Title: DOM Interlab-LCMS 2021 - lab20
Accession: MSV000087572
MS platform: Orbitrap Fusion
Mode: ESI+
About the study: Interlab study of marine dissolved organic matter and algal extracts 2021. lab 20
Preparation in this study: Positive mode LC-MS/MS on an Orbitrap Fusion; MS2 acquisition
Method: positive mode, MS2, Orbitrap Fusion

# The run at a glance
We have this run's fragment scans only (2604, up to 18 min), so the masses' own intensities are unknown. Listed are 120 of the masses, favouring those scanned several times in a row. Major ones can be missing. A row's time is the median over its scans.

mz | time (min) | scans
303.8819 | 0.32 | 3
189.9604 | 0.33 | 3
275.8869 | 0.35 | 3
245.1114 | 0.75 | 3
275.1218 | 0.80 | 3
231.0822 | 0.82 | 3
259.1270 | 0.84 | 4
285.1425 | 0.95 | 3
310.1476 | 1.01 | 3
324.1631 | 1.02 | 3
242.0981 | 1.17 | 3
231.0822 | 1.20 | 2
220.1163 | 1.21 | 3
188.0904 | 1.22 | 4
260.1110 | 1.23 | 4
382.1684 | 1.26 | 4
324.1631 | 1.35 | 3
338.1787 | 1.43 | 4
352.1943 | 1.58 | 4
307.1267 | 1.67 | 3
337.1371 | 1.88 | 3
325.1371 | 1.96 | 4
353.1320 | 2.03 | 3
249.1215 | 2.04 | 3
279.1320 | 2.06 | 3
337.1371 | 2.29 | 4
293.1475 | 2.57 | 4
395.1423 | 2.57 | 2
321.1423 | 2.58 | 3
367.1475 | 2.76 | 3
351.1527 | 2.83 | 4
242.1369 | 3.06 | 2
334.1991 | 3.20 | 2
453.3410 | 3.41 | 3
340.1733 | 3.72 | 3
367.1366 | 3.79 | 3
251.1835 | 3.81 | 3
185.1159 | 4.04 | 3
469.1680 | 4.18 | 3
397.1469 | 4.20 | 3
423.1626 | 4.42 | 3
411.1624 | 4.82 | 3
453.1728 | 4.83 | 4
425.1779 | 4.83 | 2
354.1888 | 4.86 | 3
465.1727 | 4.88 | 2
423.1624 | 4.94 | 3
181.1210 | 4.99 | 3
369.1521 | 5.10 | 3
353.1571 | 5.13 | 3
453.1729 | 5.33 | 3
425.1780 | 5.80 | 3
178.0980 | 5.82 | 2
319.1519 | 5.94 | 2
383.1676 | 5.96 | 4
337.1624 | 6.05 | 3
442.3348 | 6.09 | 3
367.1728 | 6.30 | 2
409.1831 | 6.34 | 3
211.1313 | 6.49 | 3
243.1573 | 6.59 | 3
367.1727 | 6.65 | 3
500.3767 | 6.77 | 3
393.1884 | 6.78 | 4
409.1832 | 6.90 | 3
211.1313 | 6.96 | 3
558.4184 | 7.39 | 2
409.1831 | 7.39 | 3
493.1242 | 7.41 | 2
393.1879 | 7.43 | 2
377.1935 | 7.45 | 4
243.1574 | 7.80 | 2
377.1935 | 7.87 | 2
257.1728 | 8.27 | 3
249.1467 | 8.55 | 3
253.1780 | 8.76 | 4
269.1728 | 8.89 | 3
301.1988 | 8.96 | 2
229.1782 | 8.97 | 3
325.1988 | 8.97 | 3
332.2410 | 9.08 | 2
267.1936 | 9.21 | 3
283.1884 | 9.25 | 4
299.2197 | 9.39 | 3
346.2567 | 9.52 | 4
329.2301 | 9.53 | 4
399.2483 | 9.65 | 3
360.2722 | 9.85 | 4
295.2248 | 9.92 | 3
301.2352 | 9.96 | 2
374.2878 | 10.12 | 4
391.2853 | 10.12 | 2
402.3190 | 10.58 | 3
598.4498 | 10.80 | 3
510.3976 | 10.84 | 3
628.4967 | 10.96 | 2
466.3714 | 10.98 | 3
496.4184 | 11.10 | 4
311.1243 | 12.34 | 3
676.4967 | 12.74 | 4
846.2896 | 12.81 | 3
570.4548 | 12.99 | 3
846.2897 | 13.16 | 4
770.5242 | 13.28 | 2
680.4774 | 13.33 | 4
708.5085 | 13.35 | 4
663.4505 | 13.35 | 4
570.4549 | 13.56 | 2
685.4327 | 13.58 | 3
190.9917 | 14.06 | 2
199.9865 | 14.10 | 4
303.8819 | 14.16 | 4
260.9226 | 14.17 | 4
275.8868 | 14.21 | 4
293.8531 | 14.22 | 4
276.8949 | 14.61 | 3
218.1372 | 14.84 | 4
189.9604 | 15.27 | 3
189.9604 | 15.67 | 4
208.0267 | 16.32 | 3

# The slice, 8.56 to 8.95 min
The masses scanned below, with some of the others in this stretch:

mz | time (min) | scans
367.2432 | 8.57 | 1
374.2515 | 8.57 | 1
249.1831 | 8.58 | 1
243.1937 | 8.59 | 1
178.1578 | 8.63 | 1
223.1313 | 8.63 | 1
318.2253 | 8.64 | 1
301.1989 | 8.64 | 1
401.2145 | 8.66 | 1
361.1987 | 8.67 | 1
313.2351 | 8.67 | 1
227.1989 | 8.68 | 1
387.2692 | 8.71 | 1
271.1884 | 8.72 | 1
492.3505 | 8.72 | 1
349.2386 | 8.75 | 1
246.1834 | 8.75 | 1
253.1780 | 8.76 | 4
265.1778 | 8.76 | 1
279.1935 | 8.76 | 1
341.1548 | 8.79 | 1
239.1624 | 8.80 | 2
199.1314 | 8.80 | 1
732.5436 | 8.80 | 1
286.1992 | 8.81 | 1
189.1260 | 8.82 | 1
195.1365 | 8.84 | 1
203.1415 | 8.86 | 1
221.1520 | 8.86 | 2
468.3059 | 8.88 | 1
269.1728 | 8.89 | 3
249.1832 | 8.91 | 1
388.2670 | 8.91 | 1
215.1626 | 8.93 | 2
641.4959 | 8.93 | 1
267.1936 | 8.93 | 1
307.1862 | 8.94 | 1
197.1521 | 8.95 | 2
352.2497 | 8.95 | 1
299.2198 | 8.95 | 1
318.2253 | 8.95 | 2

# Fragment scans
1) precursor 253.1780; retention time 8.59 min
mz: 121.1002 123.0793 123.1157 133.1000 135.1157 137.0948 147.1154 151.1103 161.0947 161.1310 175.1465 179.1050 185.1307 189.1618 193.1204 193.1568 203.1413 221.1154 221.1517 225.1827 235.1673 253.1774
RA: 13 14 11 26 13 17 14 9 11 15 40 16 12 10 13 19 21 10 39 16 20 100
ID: Composition C15H25O3+; not identified further. Estimated probability 1.00.
Fragment ions:
m/z 253.1774 C15H25O3+ (precursor)
m/z 235.1673 C15H23O2+
m/z 225.1827 C14H25O2+
m/z 221.1517 C14H21O2+
m/z 203.1413 C14H19O+
m/z 193.1568 C13H21O+
m/z 193.1204 C12H17O2+
m/z 189.1618 C14H21+
m/z 185.1307 C14H17+
m/z 179.1050 C11H15O2+
m/z 175.1465 C13H19+
m/z 161.1310 C12H17+
m/z 151.1103 C10H15O+
m/z 147.1154 C11H15+
m/z 137.0948 C9H13O+
m/z 135.1157 C10H15+
m/z 133.1000 C10H13+
m/z 123.1157 C9H15+
m/z 123.0793 C8H11O+
m/z 121.1002 C9H13+

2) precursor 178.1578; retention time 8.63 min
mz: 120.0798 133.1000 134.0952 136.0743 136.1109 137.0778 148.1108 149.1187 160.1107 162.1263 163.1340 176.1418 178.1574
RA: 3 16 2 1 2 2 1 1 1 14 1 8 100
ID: Ion C12H20N+, likely [M+H]+ of C12H19N; structure open. Estimated probability 0.98. Class: Benzene and substituted derivatives.
Chance of each structure for C12H19N [M+H]+:
2,6-Diisopropylaniline, CC(C)c1cccc(C(C)C)c1N, p=0.31
none of these, p=0.69
Fragment ions:
m/z 178.1574 C12H20N+ (precursor)
m/z 162.1263 C11H16N+
m/z 148.1108 C10H14N+
m/z 136.1109 C9H14N+
m/z 134.0952 C9H12N+
m/z 133.1000 C10H13+
m/z 120.0798 C8H10N+

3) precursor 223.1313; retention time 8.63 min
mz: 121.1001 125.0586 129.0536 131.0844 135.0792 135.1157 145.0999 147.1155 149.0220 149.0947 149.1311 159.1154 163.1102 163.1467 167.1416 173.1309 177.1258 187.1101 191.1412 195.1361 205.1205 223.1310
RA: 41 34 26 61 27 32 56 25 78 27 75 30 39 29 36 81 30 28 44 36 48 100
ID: Composition C13H19O3+; not identified further. Possibly formed in the source. Estimated probability 1.00.
Fragment ions:
m/z 223.1310 C13H19O3+ (precursor)
m/z 205.1205 C13H17O2+
m/z 195.1361 C12H19O2+
m/z 187.1101 C13H15O+
m/z 177.1258 C12H17O+
m/z 167.1416 C11H19O+
m/z 163.1102 C11H15O+
m/z 159.1154 C12H15+
m/z 149.1311 C11H17+
m/z 149.0947 C10H13O+
m/z 147.1155 C11H15+
m/z 145.0999 C11H13+
m/z 135.1157 C10H15+
m/z 135.0792 C9H11O+
m/z 131.0844 C10H11+
m/z 129.0536 C6H9O3+
m/z 125.0586 C7H9O2+
m/z 121.1001 C9H13+

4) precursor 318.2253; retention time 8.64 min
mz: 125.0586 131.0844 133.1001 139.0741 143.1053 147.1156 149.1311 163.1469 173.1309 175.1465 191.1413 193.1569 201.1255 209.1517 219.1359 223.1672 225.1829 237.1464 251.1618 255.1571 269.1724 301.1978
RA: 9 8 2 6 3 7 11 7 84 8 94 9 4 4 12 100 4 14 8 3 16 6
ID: Composition C16H32NO5+; not identified further. Estimated probability 1.00.
Fragment ions:
m/z 301.1978 C16H29O5+
m/z 269.1724 C15H25O4+
m/z 251.1618 C15H23O3+
m/z 237.1464 C14H21O3+
m/z 225.1829 C14H25O2+
m/z 223.1672 C14H23O2+
m/z 219.1359 C14H19O2+
m/z 209.1517 C13H21O2+
m/z 201.1255 C14H17O+
m/z 193.1569 C13H21O+
m/z 191.1413 C13H19O+
m/z 175.1465 C13H19+
m/z 173.1309 C13H17+
m/z 163.1469 C12H19+
m/z 149.1311 C11H17+
m/z 147.1156 C11H15+
m/z 139.0741 C8H11O2+
m/z 131.0844 C10H11+
m/z 125.0586 C7H9O2+

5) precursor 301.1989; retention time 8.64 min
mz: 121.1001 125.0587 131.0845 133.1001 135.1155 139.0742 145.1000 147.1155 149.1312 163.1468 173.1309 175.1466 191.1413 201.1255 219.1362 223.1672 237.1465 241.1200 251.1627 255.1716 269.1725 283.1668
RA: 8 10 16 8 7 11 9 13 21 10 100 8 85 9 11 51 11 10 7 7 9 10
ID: Ion C16H29O5+, likely [M+H]+ of C16H28O5; structure open. Estimated probability 0.92.
Fragment ions:
m/z 269.1725 C15H25O4+
m/z 251.1627 C15H23O3+
m/z 237.1465 C14H21O3+
m/z 223.1672 C14H23O2+
m/z 219.1362 C14H19O2+
m/z 201.1255 C14H17O+
m/z 191.1413 C13H19O+
m/z 175.1466 C13H19+
m/z 173.1309 C13H17+
m/z 163.1468 C12H19+
m/z 149.1312 C11H17+
m/z 147.1155 C11H15+
m/z 145.1000 C11H13+
m/z 139.0742 C8H11O2+
m/z 135.1155 C10H15+
m/z 133.1001 C10H13+
m/z 131.0845 C10H11+
m/z 125.0587 C7H9O2+
m/z 121.1001 C9H13+

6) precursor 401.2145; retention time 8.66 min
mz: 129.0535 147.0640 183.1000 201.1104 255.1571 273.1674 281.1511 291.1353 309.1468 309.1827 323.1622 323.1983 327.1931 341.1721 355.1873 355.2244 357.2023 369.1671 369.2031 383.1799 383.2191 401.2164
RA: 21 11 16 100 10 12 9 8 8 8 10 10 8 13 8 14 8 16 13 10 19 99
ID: The ion at 201.1104 would be the monomer if this is a proton-bound dimer. By mass alone: 147.0640 C6H11O4+, 129.0535 C6H9O3+. Tentative formulas, best first: C20H33O8+, score 0.20. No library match.

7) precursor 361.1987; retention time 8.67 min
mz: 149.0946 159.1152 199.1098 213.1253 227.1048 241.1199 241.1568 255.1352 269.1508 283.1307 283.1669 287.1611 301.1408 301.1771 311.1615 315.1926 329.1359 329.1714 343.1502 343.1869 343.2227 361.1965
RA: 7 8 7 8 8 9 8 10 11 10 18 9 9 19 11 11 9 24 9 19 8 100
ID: Composition C21H29O5+; not identified further. Estimated probability 1.00.
Fragment ions:
m/z 361.1965 C21H29O5+ (precursor)
m/z 343.1869 C21H27O4+
m/z 329.1714 C20H25O4+
m/z 315.1926 C20H27O3+
m/z 311.1615 C20H23O3+
m/z 301.1771 C19H25O3+
m/z 301.1408 C18H21O4+
m/z 287.1611 C18H23O3+
m/z 283.1669 C19H23O2+
m/z 283.1307 C18H19O3+
m/z 269.1508 C18H21O2+
m/z 255.1352 C17H19O2+
m/z 241.1568 C17H21O+
m/z 241.1199 C16H17O2+
m/z 227.1048 C15H15O2+
m/z 213.1253 C15H17O+
m/z 199.1098 C14H15O+
m/z 159.1152 C12H15+
m/z 149.0946 C10H13O+

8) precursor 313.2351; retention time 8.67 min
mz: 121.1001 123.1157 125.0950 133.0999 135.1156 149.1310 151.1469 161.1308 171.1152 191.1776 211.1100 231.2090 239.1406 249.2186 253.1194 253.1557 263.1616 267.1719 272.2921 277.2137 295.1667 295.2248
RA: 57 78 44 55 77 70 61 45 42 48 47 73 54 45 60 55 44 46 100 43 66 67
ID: Composition C18H33O4+; not identified further. Estimated probability 0.98.
Fragment ions:
m/z 295.2248 C18H31O3+
m/z 277.2137 C18H29O2+
m/z 249.2186 C17H29O+
m/z 231.2090 C17H27+
m/z 191.1776 C14H23+
m/z 171.1152 C13H15+
m/z 161.1308 C12H17+
m/z 151.1469 C11H19+
m/z 149.1310 C11H17+
m/z 135.1156 C10H15+
m/z 133.0999 C10H13+
m/z 125.0950 C8H13O+
m/z 123.1157 C9H15+
m/z 121.1001 C9H13+

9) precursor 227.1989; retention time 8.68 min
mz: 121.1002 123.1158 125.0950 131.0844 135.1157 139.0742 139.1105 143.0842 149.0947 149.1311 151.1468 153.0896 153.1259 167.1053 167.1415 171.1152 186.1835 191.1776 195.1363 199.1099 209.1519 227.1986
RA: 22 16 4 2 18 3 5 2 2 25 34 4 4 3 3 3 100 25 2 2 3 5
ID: Ion C14H27O2+, likely [M+H]+ of C14H26O2; structure open. Estimated probability 0.95.
Fragment ions:
m/z 227.1986 C14H27O2+ (precursor)
m/z 191.1776 C14H23+
m/z 151.1468 C11H19+
m/z 149.1311 C11H17+
m/z 139.1105 C9H15O+
m/z 123.1158 C9H15+
m/z 121.1002 C9H13+

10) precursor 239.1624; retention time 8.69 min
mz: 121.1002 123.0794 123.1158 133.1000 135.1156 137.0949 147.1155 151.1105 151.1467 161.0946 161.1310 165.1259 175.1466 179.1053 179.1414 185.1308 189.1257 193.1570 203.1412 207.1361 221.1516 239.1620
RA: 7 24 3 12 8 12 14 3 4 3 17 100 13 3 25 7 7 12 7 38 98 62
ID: Composition C14H23O3+; not identified further. Estimated probability 1.00.
Fragment ions:
m/z 239.1620 C14H23O3+ (precursor)
m/z 221.1516 C14H21O2+
m/z 207.1361 C13H19O2+
m/z 203.1412 C14H19O+
m/z 193.1570 C13H21O+
m/z 189.1257 C13H17O+
m/z 185.1308 C14H17+
m/z 179.1414 C12H19O+
m/z 175.1466 C13H19+
m/z 165.1259 C11H17O+
m/z 161.1310 C12H17+
m/z 151.1467 C11H19+
m/z 147.1155 C11H15+
m/z 137.0949 C9H13O+
m/z 135.1156 C10H15+
m/z 133.1000 C10H13+
m/z 123.0794 C8H11O+
m/z 121.1002 C9H13+

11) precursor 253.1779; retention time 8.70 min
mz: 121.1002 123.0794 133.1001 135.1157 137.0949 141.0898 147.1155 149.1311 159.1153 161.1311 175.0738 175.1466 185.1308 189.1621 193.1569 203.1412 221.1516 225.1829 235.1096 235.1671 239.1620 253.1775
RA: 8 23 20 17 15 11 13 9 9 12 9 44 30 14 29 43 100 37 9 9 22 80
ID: Composition C15H25O3+; not identified further. Estimated probability 1.00.
Fragment ions:
m/z 253.1775 C15H25O3+ (precursor)
m/z 239.1620 C14H23O3+
m/z 235.1671 C15H23O2+
m/z 225.1829 C14H25O2+
m/z 221.1516 C14H21O2+
m/z 203.1412 C14H19O+
m/z 193.1569 C13H21O+
m/z 189.1621 C14H21+
m/z 185.1308 C14H17+
m/z 175.1466 C13H19+
m/z 161.1311 C12H17+
m/z 159.1153 C12H15+
m/z 149.1311 C11H17+
m/z 147.1155 C11H15+
m/z 141.0898 C8H13O2+
m/z 137.0949 C9H13O+
m/z 135.1157 C10H15+
m/z 133.1001 C10H13+
m/z 123.0794 C8H11O+
m/z 121.1002 C9H13+

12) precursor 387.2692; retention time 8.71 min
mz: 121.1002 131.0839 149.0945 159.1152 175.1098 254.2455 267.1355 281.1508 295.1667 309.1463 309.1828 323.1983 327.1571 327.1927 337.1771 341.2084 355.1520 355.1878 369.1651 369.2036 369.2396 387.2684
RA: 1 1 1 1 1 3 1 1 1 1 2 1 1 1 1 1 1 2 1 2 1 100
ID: By mass alone: 159.1152 C12H15+, 149.0945 C10H13O+, 131.0839 C10H11+, 121.1002 C9H13+. Formula: undetermined. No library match.

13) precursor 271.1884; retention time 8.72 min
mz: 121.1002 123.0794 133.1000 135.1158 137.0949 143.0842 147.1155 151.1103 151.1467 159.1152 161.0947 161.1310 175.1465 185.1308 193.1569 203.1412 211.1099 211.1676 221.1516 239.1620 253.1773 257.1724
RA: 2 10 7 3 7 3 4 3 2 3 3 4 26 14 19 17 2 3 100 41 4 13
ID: Ion C15H27O4+, likely [M+H]+ of C15H26O4; structure open. Estimated probability 0.99.
Fragment ions:
m/z 257.1724 C14H25O4+
m/z 253.1773 C15H25O3+
m/z 239.1620 C14H23O3+
m/z 221.1516 C14H21O2+
m/z 203.1412 C14H19O+
m/z 193.1569 C13H21O+
m/z 185.1308 C14H17+
m/z 175.1465 C13H19+
m/z 161.1310 C12H17+
m/z 137.0949 C9H13O+
m/z 133.1000 C10H13+
m/z 123.0794 C8H11O+

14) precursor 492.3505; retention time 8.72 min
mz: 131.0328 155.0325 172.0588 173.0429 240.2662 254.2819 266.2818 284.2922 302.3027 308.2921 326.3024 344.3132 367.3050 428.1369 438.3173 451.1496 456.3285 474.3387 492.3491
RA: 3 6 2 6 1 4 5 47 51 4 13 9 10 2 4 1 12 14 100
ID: Losses from the precursor: H2O to 474.3387, 2 H2O to 456.3285. Tentative formulas, best first: C25H50NO8+, score 0.90. Top candidate: [M+H]+ of C25H49NO8. Under C25H50NO8+: fragments: 474.3387 C25H48NO7+, 456.3285 C25H46NO6+, 438.3173 C25H44NO5+, 344.3132 C20H42NO3+, 326.3024 C20H40NO2+, 308.2921 C20H38NO+, 302.3027 C18H40NO2+, 284.2922 C18H38NO+, 266.2818 C18H36N+, 254.2819 C17H36N+, 173.0429 C7H9O5+, 172.0588 C7H10NO4+, 155.0325 C7H7O4+, 131.0328 C5H7O4+. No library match.

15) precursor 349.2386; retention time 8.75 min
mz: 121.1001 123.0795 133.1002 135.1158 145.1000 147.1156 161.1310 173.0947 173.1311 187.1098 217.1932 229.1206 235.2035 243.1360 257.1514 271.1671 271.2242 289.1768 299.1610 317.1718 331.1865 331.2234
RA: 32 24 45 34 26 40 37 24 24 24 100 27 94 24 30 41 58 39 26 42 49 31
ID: By mass alone: 173.1311 C13H17+, 161.1310 C12H17+, 147.1156 C11H15+, 145.1000 C11H13+, 135.1158 C10H15+, 133.1002 C10H13+, 123.0795 C8H11O+, 121.1001 C9H13+. Formula: undetermined. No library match.

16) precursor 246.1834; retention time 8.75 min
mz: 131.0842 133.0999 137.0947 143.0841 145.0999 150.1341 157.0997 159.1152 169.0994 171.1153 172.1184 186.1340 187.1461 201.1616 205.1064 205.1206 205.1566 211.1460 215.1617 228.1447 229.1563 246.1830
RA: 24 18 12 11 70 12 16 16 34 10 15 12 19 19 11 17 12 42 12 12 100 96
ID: Composition C16H24NO+; not identified further. Estimated probability 0.99.
Fragment ions:
m/z 246.1830 C16H24NO+ (precursor)
m/z 229.1563 C16H21O+
m/z 211.1460 C16H19+
m/z 205.1566 C14H21O+
m/z 201.1616 C15H21+
m/z 187.1461 C14H19+
m/z 171.1153 C13H15+
m/z 169.0994 C13H13+
m/z 159.1152 C12H15+
m/z 157.0997 C12H13+
m/z 145.0999 C11H13+
m/z 143.0841 C11H11+
m/z 137.0947 C9H13O+
m/z 133.0999 C10H13+
m/z 131.0842 C10H11+

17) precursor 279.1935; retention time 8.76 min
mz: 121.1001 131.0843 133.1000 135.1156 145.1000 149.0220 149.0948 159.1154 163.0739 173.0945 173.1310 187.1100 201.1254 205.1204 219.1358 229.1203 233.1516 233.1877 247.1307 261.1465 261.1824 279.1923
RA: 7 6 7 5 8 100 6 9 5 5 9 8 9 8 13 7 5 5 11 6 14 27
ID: Composition C17H27O3+; not identified further.

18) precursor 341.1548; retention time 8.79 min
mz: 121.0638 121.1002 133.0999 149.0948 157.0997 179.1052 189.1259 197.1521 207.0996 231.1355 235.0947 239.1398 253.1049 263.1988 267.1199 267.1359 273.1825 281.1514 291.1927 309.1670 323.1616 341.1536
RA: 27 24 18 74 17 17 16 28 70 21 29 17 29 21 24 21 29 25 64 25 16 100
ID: By mass alone: 157.0997 C12H13+, 149.0948 C10H13O+, 133.0999 C10H13+, 121.1002 C9H13+, 121.0638 C8H9O+. Formula: undetermined. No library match.

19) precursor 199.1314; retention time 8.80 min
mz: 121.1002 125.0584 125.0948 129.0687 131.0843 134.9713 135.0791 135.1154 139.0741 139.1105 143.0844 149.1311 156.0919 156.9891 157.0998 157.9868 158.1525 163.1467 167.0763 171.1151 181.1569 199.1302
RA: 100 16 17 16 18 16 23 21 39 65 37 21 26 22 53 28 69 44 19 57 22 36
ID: Ion C11H19O3+, likely [M+H]+ of C11H18O3; structure open.

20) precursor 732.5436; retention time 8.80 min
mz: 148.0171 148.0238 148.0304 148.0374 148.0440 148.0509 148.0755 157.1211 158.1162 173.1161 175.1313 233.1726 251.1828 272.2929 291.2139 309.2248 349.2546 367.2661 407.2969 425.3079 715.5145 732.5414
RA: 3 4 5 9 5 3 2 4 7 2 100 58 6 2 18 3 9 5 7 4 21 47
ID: Losses from the precursor: NH3 to 715.5145. By mass alone: 158.1162 C8H16NO2+. Formula: undetermined. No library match.

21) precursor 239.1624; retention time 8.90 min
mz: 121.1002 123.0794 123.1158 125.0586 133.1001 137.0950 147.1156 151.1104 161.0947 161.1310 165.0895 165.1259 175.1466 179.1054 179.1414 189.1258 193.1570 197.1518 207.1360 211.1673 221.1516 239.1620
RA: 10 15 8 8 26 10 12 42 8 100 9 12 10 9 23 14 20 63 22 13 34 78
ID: Composition C14H23O3+; not identified further. Estimated probability 1.00.
Fragment ions:
m/z 239.1620 C14H23O3+ (precursor)
m/z 221.1516 C14H21O2+
m/z 211.1673 C13H23O2+
m/z 207.1360 C13H19O2+
m/z 197.1518 C12H21O2+
m/z 193.1570 C13H21O+
m/z 189.1258 C13H17O+
m/z 179.1414 C12H19O+
m/z 179.1054 C11H15O2+
m/z 175.1466 C13H19+
m/z 165.1259 C11H17O+
m/z 165.0895 C10H13O2+
m/z 161.1310 C12H17+
m/z 161.0947 C11H13O+
m/z 151.1104 C10H15O+
m/z 147.1156 C11H15+
m/z 137.0950 C9H13O+
m/z 133.1001 C10H13+
m/z 125.0586 C7H9O2+
m/z 123.1158 C9H15+
m/z 123.0794 C8H11O+
m/z 121.1002 C9H13+

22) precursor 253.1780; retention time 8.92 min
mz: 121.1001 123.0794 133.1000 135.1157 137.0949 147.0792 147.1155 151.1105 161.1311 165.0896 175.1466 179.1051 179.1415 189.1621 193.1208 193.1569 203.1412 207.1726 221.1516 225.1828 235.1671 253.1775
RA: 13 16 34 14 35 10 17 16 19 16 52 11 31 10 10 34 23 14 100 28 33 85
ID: Appears at about the same time as scan 13, and the two masses fit one molecule, C15H26O4, as [M+H]+ there and [M+H-H2O]+ here. The ion is then C15H25O3+.
Fragment ions:
m/z 253.1775 C15H25O3+ (precursor)
m/z 235.1671 C15H23O2+
m/z 221.1516 C14H21O2+
m/z 203.1412 C14H19O+
m/z 193.1569 C13H21O+
m/z 193.1208 C12H17O2+
m/z 189.1621 C14H21+
m/z 179.1415 C12H19O+
m/z 179.1051 C11H15O2+
m/z 175.1466 C13H19+
m/z 165.0896 C10H13O2+
m/z 161.1311 C12H17+
m/z 151.1105 C10H15O+
m/z 147.1155 C11H15+
m/z 137.0949 C9H13O+
m/z 135.1157 C10H15+
m/z 133.1000 C10H13+
m/z 123.0794 C8H11O+
m/z 121.1001 C9H13+

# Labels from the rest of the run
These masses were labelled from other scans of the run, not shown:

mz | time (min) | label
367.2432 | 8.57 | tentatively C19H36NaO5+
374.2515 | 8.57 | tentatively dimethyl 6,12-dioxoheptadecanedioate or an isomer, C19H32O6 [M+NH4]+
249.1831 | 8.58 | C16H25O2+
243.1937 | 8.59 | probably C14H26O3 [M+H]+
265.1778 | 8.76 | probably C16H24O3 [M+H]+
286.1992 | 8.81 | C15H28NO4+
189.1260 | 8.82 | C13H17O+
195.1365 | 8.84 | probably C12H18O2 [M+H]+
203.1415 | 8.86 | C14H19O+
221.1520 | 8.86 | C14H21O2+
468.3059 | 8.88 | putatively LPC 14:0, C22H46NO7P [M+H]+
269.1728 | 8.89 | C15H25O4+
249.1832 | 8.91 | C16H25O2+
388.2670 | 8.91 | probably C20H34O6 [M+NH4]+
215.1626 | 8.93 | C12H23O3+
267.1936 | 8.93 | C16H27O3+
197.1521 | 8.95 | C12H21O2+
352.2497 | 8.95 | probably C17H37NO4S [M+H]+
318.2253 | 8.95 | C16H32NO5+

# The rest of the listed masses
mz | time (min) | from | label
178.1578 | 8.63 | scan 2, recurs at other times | probably C12H19N [M+H]+ (perhaps background, or a peak's tail)
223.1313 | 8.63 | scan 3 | C13H19O3+
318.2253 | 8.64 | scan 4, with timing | probably [M+NH4]+ of the molecule that gives 301.1989 (C16H28O5)
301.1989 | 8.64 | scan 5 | probably C16H28O5 [M+H]+
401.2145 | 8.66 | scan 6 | unassigned
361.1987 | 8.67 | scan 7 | C21H29O5+
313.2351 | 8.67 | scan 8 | C18H33O4+
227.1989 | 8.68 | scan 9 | probably C14H26O2 [M+H]+
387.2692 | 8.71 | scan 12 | unassigned
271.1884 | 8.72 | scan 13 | probably C15H26O4 [M+H]+
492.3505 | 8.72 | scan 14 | unassigned
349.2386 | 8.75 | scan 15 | unassigned
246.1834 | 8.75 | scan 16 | C16H24NO+
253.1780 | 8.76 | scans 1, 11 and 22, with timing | probably [M+H-H2O]+ of the molecule that gives 271.1884 (C15H26O4)
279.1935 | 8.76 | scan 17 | probably C17H27O3+
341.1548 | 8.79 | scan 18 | unassigned
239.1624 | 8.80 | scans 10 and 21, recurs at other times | C14H23O3+ (perhaps background, or a peak's tail)
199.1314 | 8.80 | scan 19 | probably C11H18O3 [M+H]+
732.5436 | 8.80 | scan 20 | unassigned
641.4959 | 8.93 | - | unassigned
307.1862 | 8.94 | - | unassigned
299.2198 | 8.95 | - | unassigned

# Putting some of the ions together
- At 8.64 min, 2 masses probably come from one molecule, C16H28O5: 301.1989 [M+H]+ and 318.2253 [M+NH4]+.
- At 8.72 min, 2 masses probably come from one molecule, C15H26O4: 271.1884 [M+H]+ and 253.1780 [M+H-H2O]+.